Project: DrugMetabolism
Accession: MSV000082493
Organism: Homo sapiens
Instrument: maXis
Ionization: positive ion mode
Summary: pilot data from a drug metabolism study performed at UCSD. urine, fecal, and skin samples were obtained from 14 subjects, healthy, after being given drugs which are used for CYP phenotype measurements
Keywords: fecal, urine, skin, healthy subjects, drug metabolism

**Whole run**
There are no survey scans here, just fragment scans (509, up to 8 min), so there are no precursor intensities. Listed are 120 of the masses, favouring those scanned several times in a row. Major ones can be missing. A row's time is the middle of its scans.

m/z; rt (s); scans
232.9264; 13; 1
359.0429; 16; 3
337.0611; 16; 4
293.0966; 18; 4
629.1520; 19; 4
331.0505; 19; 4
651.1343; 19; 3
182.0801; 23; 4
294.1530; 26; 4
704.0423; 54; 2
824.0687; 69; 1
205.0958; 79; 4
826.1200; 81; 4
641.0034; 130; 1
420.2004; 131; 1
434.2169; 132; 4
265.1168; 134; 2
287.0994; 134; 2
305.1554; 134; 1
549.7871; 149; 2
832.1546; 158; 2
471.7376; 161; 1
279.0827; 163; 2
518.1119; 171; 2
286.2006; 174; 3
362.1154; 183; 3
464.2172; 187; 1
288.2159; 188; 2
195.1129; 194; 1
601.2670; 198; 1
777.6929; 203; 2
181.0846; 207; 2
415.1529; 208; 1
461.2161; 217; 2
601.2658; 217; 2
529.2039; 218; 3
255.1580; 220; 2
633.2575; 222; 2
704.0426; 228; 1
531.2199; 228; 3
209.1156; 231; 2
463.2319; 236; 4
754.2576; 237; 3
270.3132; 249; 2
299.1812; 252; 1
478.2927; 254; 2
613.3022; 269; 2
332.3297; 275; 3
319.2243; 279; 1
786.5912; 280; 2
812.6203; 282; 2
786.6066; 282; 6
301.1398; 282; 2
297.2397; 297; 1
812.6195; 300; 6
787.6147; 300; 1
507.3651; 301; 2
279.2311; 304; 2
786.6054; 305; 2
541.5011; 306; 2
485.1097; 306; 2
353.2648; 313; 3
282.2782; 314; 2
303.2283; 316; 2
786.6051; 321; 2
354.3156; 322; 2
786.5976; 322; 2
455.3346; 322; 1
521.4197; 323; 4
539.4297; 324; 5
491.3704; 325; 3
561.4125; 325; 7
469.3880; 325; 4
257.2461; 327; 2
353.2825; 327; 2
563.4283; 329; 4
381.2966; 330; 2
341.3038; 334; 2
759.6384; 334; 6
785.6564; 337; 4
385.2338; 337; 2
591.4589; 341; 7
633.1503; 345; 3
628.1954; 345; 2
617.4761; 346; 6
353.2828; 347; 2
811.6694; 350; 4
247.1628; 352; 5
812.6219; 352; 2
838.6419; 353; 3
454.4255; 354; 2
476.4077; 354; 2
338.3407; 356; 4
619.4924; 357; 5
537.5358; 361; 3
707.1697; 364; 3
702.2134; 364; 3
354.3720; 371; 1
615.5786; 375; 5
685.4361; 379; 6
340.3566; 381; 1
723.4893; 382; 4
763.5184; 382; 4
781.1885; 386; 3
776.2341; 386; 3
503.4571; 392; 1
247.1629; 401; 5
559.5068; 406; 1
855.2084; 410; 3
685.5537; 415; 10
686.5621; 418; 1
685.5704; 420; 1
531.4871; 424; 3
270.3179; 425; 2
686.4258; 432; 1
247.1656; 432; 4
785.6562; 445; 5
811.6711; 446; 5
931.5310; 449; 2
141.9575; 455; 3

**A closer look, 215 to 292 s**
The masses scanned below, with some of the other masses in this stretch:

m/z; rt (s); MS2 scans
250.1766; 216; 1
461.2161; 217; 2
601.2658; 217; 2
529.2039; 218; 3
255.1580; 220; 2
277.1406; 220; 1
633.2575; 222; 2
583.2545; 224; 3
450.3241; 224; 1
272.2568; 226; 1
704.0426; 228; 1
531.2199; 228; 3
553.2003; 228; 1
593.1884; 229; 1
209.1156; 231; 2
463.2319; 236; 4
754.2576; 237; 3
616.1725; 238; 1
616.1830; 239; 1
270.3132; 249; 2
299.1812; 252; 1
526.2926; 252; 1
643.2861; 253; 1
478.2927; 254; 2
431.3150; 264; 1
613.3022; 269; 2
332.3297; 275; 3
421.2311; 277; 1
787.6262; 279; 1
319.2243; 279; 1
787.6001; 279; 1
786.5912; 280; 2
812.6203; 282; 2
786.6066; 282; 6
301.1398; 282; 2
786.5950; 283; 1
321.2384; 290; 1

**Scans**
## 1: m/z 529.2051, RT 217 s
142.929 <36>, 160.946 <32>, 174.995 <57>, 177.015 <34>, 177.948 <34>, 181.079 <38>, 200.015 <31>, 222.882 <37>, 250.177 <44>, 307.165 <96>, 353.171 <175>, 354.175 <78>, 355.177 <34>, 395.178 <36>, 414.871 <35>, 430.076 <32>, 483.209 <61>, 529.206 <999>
Ion formula probably C26H34NaO10+.

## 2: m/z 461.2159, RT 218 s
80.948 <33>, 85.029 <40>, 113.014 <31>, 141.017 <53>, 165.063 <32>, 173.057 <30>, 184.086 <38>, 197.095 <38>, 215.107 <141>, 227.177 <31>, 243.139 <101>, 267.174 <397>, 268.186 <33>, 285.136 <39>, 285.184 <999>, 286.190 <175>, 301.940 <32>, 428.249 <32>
Likely formula C25H32O8 ([M+H]+, ion C25H33O8+). Estimated probability 0.82.
Peak assignments:
- 85.029 C4H5O2+
- 141.017 C6H5O4+
- 215.107 C14H15O2+
- 243.139 C16H19O2+
- 267.174 C19H23O+
- 285.184 C19H25O2+

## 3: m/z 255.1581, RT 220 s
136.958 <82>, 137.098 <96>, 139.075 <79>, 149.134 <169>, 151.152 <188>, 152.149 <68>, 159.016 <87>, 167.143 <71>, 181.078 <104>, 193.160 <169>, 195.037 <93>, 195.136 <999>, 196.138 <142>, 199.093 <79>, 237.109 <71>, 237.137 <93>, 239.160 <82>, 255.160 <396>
Likely formula C14H22O4 ([M+H]+, ion C14H23O4+). A better scan would help confirm this. Estimated probability 0.85.
Peak assignments:
- 139.075 C8H11O2+
- 149.134 C11H17+
- 167.143 C11H19O+ (C3H4O3 lost)
- 195.136 C12H19O2+ (C2H4O2 lost)
- 255.160 C14H23O4+ (precursor)

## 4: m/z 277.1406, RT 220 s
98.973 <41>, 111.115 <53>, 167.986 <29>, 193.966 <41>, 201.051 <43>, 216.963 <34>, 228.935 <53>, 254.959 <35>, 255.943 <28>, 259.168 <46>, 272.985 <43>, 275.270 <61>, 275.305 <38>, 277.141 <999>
Comes out with scan 3, and the two masses fit one molecule, C14H22O4, as [M+H]+ there and [M+Na]+ here. Going by this scan only: Ion formula probably C16H21O4+. A better scan would help confirm this.

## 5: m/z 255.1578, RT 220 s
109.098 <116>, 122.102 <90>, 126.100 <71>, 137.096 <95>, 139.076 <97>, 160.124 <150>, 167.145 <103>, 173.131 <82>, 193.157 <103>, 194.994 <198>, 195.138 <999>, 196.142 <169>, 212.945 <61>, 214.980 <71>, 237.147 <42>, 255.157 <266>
The ion is C14H23O4+. Estimated probability 1.00.
Peak assignments:
- 137.096 C9H13O+
- 139.076 C8H11O2+
- 173.131 C13H17+
- 193.157 C13H21O+ (CH2O3 lost)
- 195.138 C12H19O2+ (C2H4O2 lost)
- 237.147 C14H21O3+ (H2O lost)
- 255.157 C14H23O4+ (precursor)

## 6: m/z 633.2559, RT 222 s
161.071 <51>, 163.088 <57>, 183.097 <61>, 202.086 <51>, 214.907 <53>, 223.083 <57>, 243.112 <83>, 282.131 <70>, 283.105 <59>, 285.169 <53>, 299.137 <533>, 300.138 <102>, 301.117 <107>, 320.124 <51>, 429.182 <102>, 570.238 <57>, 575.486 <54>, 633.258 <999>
Ion formula probably C33H37N4O9+. The call may need more than this one scan. Estimated probability 0.58.
Peak assignments:
- 161.071 C9H9N2O+
- 183.097 C5H15N2O5+
- 202.086 C12H12NO2+
- 243.112 C14H15N2O2+
- 301.117 C16H17N2O4+
- 633.258 C33H37N4O9+ (precursor)

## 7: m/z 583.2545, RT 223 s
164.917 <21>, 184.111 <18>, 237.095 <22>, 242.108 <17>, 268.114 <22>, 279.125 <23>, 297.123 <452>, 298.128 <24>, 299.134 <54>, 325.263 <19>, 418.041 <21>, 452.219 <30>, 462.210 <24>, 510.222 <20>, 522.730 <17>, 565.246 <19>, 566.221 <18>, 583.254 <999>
Likely formula C33H34N4O6 ([M+H]+, ion C33H35N4O6+). Estimated probability 0.71.
Peak assignments:
- 268.114 C13H18NO5+
- 279.125 C16H15N4O+
- 297.123 C17H17N2O3+
- 299.134 C12H19N4O5+
- 510.222 C32H32NO5+ (CH3N3O lost)
- 565.246 C33H33N4O5+ (H2O lost)
- 583.254 C33H35N4O6+ (precursor)
Ranked candidates for C33H34N4O6 [M+H]+:
- C=CC1=C(C)C(=O)NC1=Cc1[nH]c(Cc2[nH]c3c(c2CCC(=O)O)C(C)C2=C(C=C)C(=O)NC2=C3)c(CCC(=O)O)c1C: 10%
- COc1cn2c(c(Cc3c4n(cc(OC)c3=O)-c3c(ccnc3CC(C)C)C4O)c1=O)C(=O)c1ccnc(CC(C)C)c1-2 (in silico): 8%
- something else: 82%

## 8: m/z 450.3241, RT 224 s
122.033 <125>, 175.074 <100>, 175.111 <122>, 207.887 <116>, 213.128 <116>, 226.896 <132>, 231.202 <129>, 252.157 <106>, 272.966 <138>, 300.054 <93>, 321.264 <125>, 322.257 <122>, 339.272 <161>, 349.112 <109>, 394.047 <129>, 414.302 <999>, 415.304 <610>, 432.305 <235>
Likely formula C26H43NO5 ([M+H]+, ion C26H44NO5+). Estimated probability 0.92. Likely class: Steroids and steroid derivatives.
Peak assignments:
- 175.074 C11H11O2+
- 175.111 C12H15O+
- 213.128 C15H17O+
- 252.157 C14H22NO3+
- 322.257 C16H36NO5+
- 414.302 C26H40NO3+ (2 H2O lost)
- 432.305 C26H42NO4+ (H2O lost)
Ranked candidates for C26H43NO5 [M+H]+:
- glycodeoxycholic acid, CC(CCC(=O)NCC(=O)O)C1CCC2C3CCC4CC(O)CCC4(C)C3CC(O)C12C: 26%
- Glycohyodeoxycholic acid, CC(CCC(=O)NCC(=O)O)C1CCC2C3CC(O)C4CC(O)CCC4(C)C3CCC12C: 3%
- something else: 71%

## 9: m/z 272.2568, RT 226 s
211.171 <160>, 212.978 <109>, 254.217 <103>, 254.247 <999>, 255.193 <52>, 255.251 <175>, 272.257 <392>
The ion is C16H34NO2+. A better scan would help confirm this. Estimated probability 0.96.
Peak assignments:
- 254.247 C16H32NO+ (H2O lost)
- 272.257 C16H34NO2+ (precursor)

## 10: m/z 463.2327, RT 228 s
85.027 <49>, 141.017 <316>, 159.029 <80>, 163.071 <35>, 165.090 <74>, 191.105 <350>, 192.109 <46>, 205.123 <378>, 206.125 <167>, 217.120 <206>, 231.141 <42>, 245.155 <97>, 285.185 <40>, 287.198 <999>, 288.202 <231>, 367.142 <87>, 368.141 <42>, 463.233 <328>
The ion is C25H35O8+. Estimated probability 0.98.
Peak assignments:
- 85.027 C4H5O2+
- 141.017 C6H5O4+
- 159.029 C6H7O5+
- 165.090 C10H13O2+
- 191.105 C12H15O2+
- 205.123 C13H17O2+
- 217.120 C14H17O2+
- 245.155 C16H21O2+
- 285.185 C19H25O2+
- 287.198 C19H27O2+
- 463.233 C25H35O8+ (precursor)

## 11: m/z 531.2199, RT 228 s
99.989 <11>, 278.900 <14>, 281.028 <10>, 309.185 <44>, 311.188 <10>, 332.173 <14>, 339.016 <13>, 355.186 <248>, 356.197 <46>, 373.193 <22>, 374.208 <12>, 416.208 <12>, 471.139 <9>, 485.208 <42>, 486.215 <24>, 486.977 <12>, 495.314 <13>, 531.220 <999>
Likely formula C26H36O10 ([M+Na]+, ion C26H36NaO10+). Estimated probability 0.84.
Peak assignments:
- 309.185 C21H25O2+
- 355.186 C20H28NaO4+
- 485.208 C25H34NaO8+ (CH2O2 lost)
- 531.220 C26H36NaO10+ (precursor)

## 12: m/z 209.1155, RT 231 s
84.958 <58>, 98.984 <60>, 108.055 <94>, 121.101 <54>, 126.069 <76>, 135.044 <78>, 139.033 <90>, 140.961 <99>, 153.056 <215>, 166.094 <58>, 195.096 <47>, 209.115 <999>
The ion is C12H17O3+. A better scan would help confirm this.

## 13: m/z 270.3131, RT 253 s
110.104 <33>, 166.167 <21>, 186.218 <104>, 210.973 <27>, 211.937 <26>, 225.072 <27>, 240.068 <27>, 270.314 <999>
Ion formula probably C18H40N+. A better scan would help confirm this.

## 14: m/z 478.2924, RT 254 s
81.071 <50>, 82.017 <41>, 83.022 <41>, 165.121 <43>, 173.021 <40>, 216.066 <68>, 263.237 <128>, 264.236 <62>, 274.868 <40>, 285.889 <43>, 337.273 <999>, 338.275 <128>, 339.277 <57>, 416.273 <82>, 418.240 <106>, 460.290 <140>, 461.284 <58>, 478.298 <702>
lysophosphatidylethanolamine; LPE 18:2; C23H44NO7P; [M+H]+.
Peak assignments:
- 81.071 C6H9+
- 216.066 C12H10NO3+
- 263.237 C18H31O+
- 337.273 C21H37O3+

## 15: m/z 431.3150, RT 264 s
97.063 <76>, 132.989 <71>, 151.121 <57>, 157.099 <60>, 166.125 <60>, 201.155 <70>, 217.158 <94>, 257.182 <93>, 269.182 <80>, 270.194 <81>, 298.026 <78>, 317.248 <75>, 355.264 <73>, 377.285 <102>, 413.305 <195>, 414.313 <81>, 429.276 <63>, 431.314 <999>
Ion formula probably C27H43O4+.

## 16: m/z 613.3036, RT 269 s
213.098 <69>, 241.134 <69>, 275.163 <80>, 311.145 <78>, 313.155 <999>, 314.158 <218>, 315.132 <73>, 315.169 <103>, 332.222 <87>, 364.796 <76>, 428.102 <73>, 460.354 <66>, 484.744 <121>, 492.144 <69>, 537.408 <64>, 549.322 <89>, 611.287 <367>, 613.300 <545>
Likely formula C35H40N4O6 ([M+H]+, ion C35H41N4O6+). A better scan would help confirm this. Estimated probability 0.70.
Peak assignments:
- 213.098 C8H13N4O3+
- 241.134 C15H17N2O+
- 275.163 C17H23O3+
- 315.132 C17H19N2O4+
- 315.169 C18H23N2O3+
- 332.222 C20H30NO3+
- 613.300 C35H41N4O6+ (precursor)
Ranked candidates for C35H40N4O6 [M+H]+:
- C=CC1=C(C)C(=Cc2[nH]c(Cc3[nH]c(C=C4NC(=O)C(C)=C4C=C)c(C)c3CCC(=O)OC)c(CCC(=O)OC)c2C)NC1=O: 28%
- something else: 72%

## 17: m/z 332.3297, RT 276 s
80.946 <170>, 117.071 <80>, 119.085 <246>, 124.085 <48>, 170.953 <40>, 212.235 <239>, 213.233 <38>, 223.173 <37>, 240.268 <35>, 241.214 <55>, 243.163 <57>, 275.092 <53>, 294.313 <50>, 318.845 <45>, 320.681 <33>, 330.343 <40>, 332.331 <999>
Ion formula probably C23H42N+. Estimated probability 0.70.
Peak assignments:
- 117.071 C9H9+
- 119.085 C9H11+
- 212.235 C14H30N+
- 240.268 C16H34N+ (C7H8 lost)
- 294.313 C20H40N+ (C3H2 lost)
- 332.331 C23H42N+ (precursor)

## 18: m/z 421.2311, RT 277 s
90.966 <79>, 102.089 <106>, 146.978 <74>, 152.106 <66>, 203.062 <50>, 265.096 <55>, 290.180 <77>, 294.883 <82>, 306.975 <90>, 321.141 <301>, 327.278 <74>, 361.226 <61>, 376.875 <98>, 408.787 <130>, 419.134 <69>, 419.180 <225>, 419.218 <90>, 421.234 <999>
[M+Na]+ of C18H39O7P, probably Tri(butoxyethyl)phosphate, CCCCOCCOP(=O)(OCCOCCCC)OCCOCCCC.

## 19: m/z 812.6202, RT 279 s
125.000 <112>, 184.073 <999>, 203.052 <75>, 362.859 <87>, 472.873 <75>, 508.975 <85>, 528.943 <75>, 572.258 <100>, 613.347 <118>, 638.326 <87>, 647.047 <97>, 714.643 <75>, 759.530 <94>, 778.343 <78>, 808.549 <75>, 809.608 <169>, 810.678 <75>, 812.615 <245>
Level 3: PC 38:3 | C46H86NO8P | [M+H]+.
Peak assignments:
- 125.000 C2H6O4P+
- 714.643 C46H84NO4+ (H3PO4 lost)
- 812.615 C46H87NO8P+ (precursor)

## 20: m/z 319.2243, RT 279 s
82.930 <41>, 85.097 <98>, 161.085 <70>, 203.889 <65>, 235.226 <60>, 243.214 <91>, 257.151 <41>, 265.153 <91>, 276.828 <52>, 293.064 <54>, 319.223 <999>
Ion formula probably C18H32NaO3+. This ion alone may not settle the call.

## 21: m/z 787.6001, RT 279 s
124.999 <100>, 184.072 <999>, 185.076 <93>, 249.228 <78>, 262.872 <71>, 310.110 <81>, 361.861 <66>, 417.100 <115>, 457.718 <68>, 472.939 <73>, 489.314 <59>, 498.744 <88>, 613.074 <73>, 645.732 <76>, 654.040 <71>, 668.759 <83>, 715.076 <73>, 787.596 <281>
Ion formula probably C43H84N2O8P+.
Peak assignments:
- 184.072 C5H15NO4P+
- 787.596 C43H84N2O8P+ (precursor)

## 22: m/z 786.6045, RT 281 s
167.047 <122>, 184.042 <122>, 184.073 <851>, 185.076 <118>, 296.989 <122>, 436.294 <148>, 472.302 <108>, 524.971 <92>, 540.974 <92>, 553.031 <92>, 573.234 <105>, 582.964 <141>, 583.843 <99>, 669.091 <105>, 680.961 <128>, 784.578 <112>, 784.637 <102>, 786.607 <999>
[M+H]+ of PC 36:2, C44H84NO8P (rule-based lipid annotation).
Peak assignments:
- 184.073 C5H15NO4P+
- 472.302 C21H47NO8P+

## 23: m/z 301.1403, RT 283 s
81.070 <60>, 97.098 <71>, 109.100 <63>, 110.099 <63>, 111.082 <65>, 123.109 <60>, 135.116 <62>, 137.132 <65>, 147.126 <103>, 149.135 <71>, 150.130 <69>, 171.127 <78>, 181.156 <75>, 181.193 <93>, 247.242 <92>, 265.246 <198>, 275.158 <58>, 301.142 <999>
Ion formula probably C16H22NaO4+. A better scan would help confirm this.

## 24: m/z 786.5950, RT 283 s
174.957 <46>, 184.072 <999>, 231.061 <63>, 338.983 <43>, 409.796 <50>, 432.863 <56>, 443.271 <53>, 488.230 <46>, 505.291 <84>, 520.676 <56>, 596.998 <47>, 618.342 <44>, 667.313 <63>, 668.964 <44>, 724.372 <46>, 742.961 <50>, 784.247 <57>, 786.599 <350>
Ion formula probably C44H85NO8P+. Estimated probability 0.58.
Peak assignments:
- 184.072 C5H15NO4P+
- 231.061 C6H16O7P+
- 443.271 C20H44O8P+
- 505.291 C25H46O8P+
- 786.599 C44H85NO8P+ (precursor)

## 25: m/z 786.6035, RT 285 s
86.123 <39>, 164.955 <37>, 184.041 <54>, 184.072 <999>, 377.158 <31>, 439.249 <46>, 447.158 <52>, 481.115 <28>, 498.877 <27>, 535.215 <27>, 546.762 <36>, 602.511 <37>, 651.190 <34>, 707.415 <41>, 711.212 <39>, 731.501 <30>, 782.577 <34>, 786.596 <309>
phosphatidylcholine; PC 36:2; C44H84NO8P; [M+H]+.
Peak assignments:
- 184.072 C5H15NO4P+
- 786.596 C44H85NO8P+ (precursor)

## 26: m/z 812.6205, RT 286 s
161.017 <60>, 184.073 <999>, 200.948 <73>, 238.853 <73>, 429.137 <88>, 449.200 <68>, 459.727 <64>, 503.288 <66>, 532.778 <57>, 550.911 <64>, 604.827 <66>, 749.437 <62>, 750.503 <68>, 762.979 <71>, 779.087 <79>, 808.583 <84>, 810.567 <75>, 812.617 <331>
PC 38:3, C46H86NO8P, [M+H]+; phosphatidylcholine by its class-specific fragments.
Peak assignments:
- 184.073 C5H15NO4P+
- 812.617 C46H87NO8P+ (precursor)

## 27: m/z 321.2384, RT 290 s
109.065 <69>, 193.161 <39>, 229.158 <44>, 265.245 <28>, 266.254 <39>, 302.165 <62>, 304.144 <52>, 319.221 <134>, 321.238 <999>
Ion formula probably C20H33O3+. A better scan would help confirm this.

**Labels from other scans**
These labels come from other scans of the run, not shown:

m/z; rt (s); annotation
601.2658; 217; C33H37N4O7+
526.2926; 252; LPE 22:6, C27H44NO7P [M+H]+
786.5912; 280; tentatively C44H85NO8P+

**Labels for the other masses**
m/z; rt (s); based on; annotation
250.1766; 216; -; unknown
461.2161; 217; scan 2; probably C25H32O8 [M+H]+
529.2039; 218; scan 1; tentatively C26H34NaO10+
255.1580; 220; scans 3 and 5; probably C14H22O4 [M+H]+
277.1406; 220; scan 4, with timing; tentatively C16H21O4+, though it may just be [M+Na]+ of the molecule that gives 255.1580 (C14H22O4)
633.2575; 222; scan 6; tentatively C33H37N4O9+
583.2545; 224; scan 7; probably C33H34N4O6 [M+H]+
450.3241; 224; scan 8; probably C26H43NO5 [M+H]+
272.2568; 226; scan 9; probably C16H34NO2+
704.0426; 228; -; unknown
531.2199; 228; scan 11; probably C26H36O10 [M+Na]+
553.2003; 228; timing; probably [M+2Na-H]+ of the molecule that gives 531.2199 (C26H36O10)
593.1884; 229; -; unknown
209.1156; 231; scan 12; probably C12H17O3+
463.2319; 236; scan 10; C25H35O8+
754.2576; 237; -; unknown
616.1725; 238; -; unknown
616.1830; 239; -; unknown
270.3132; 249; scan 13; tentatively C18H40N+
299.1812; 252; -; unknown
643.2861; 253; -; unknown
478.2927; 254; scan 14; LPE 18:2, C23H44NO7P [M+H]+
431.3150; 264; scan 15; tentatively C27H43O4+
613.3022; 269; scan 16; probably C35H40N4O6 [M+H]+
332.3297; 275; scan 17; tentatively C23H42N+
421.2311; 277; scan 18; likely Tri(butoxyethyl)phosphate, C18H39O7P [M+Na]+, usually a lab contaminant
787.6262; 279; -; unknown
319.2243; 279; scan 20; tentatively C18H32NaO3+
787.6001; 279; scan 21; tentatively C43H84N2O8P+
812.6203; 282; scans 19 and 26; PC 38:3, C46H86NO8P [M+H]+
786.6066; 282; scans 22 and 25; PC 36:2, C44H84NO8P [M+H]+
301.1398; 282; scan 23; tentatively C16H22NaO4+
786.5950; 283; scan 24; tentatively C44H85NO8P+
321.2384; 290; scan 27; tentatively C20H33O3+

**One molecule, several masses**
- At 228 s, 2 masses probably come from one molecule, C26H36O10: 531.2199 [M+Na]+ and 553.2003 [M+2Na-H]+.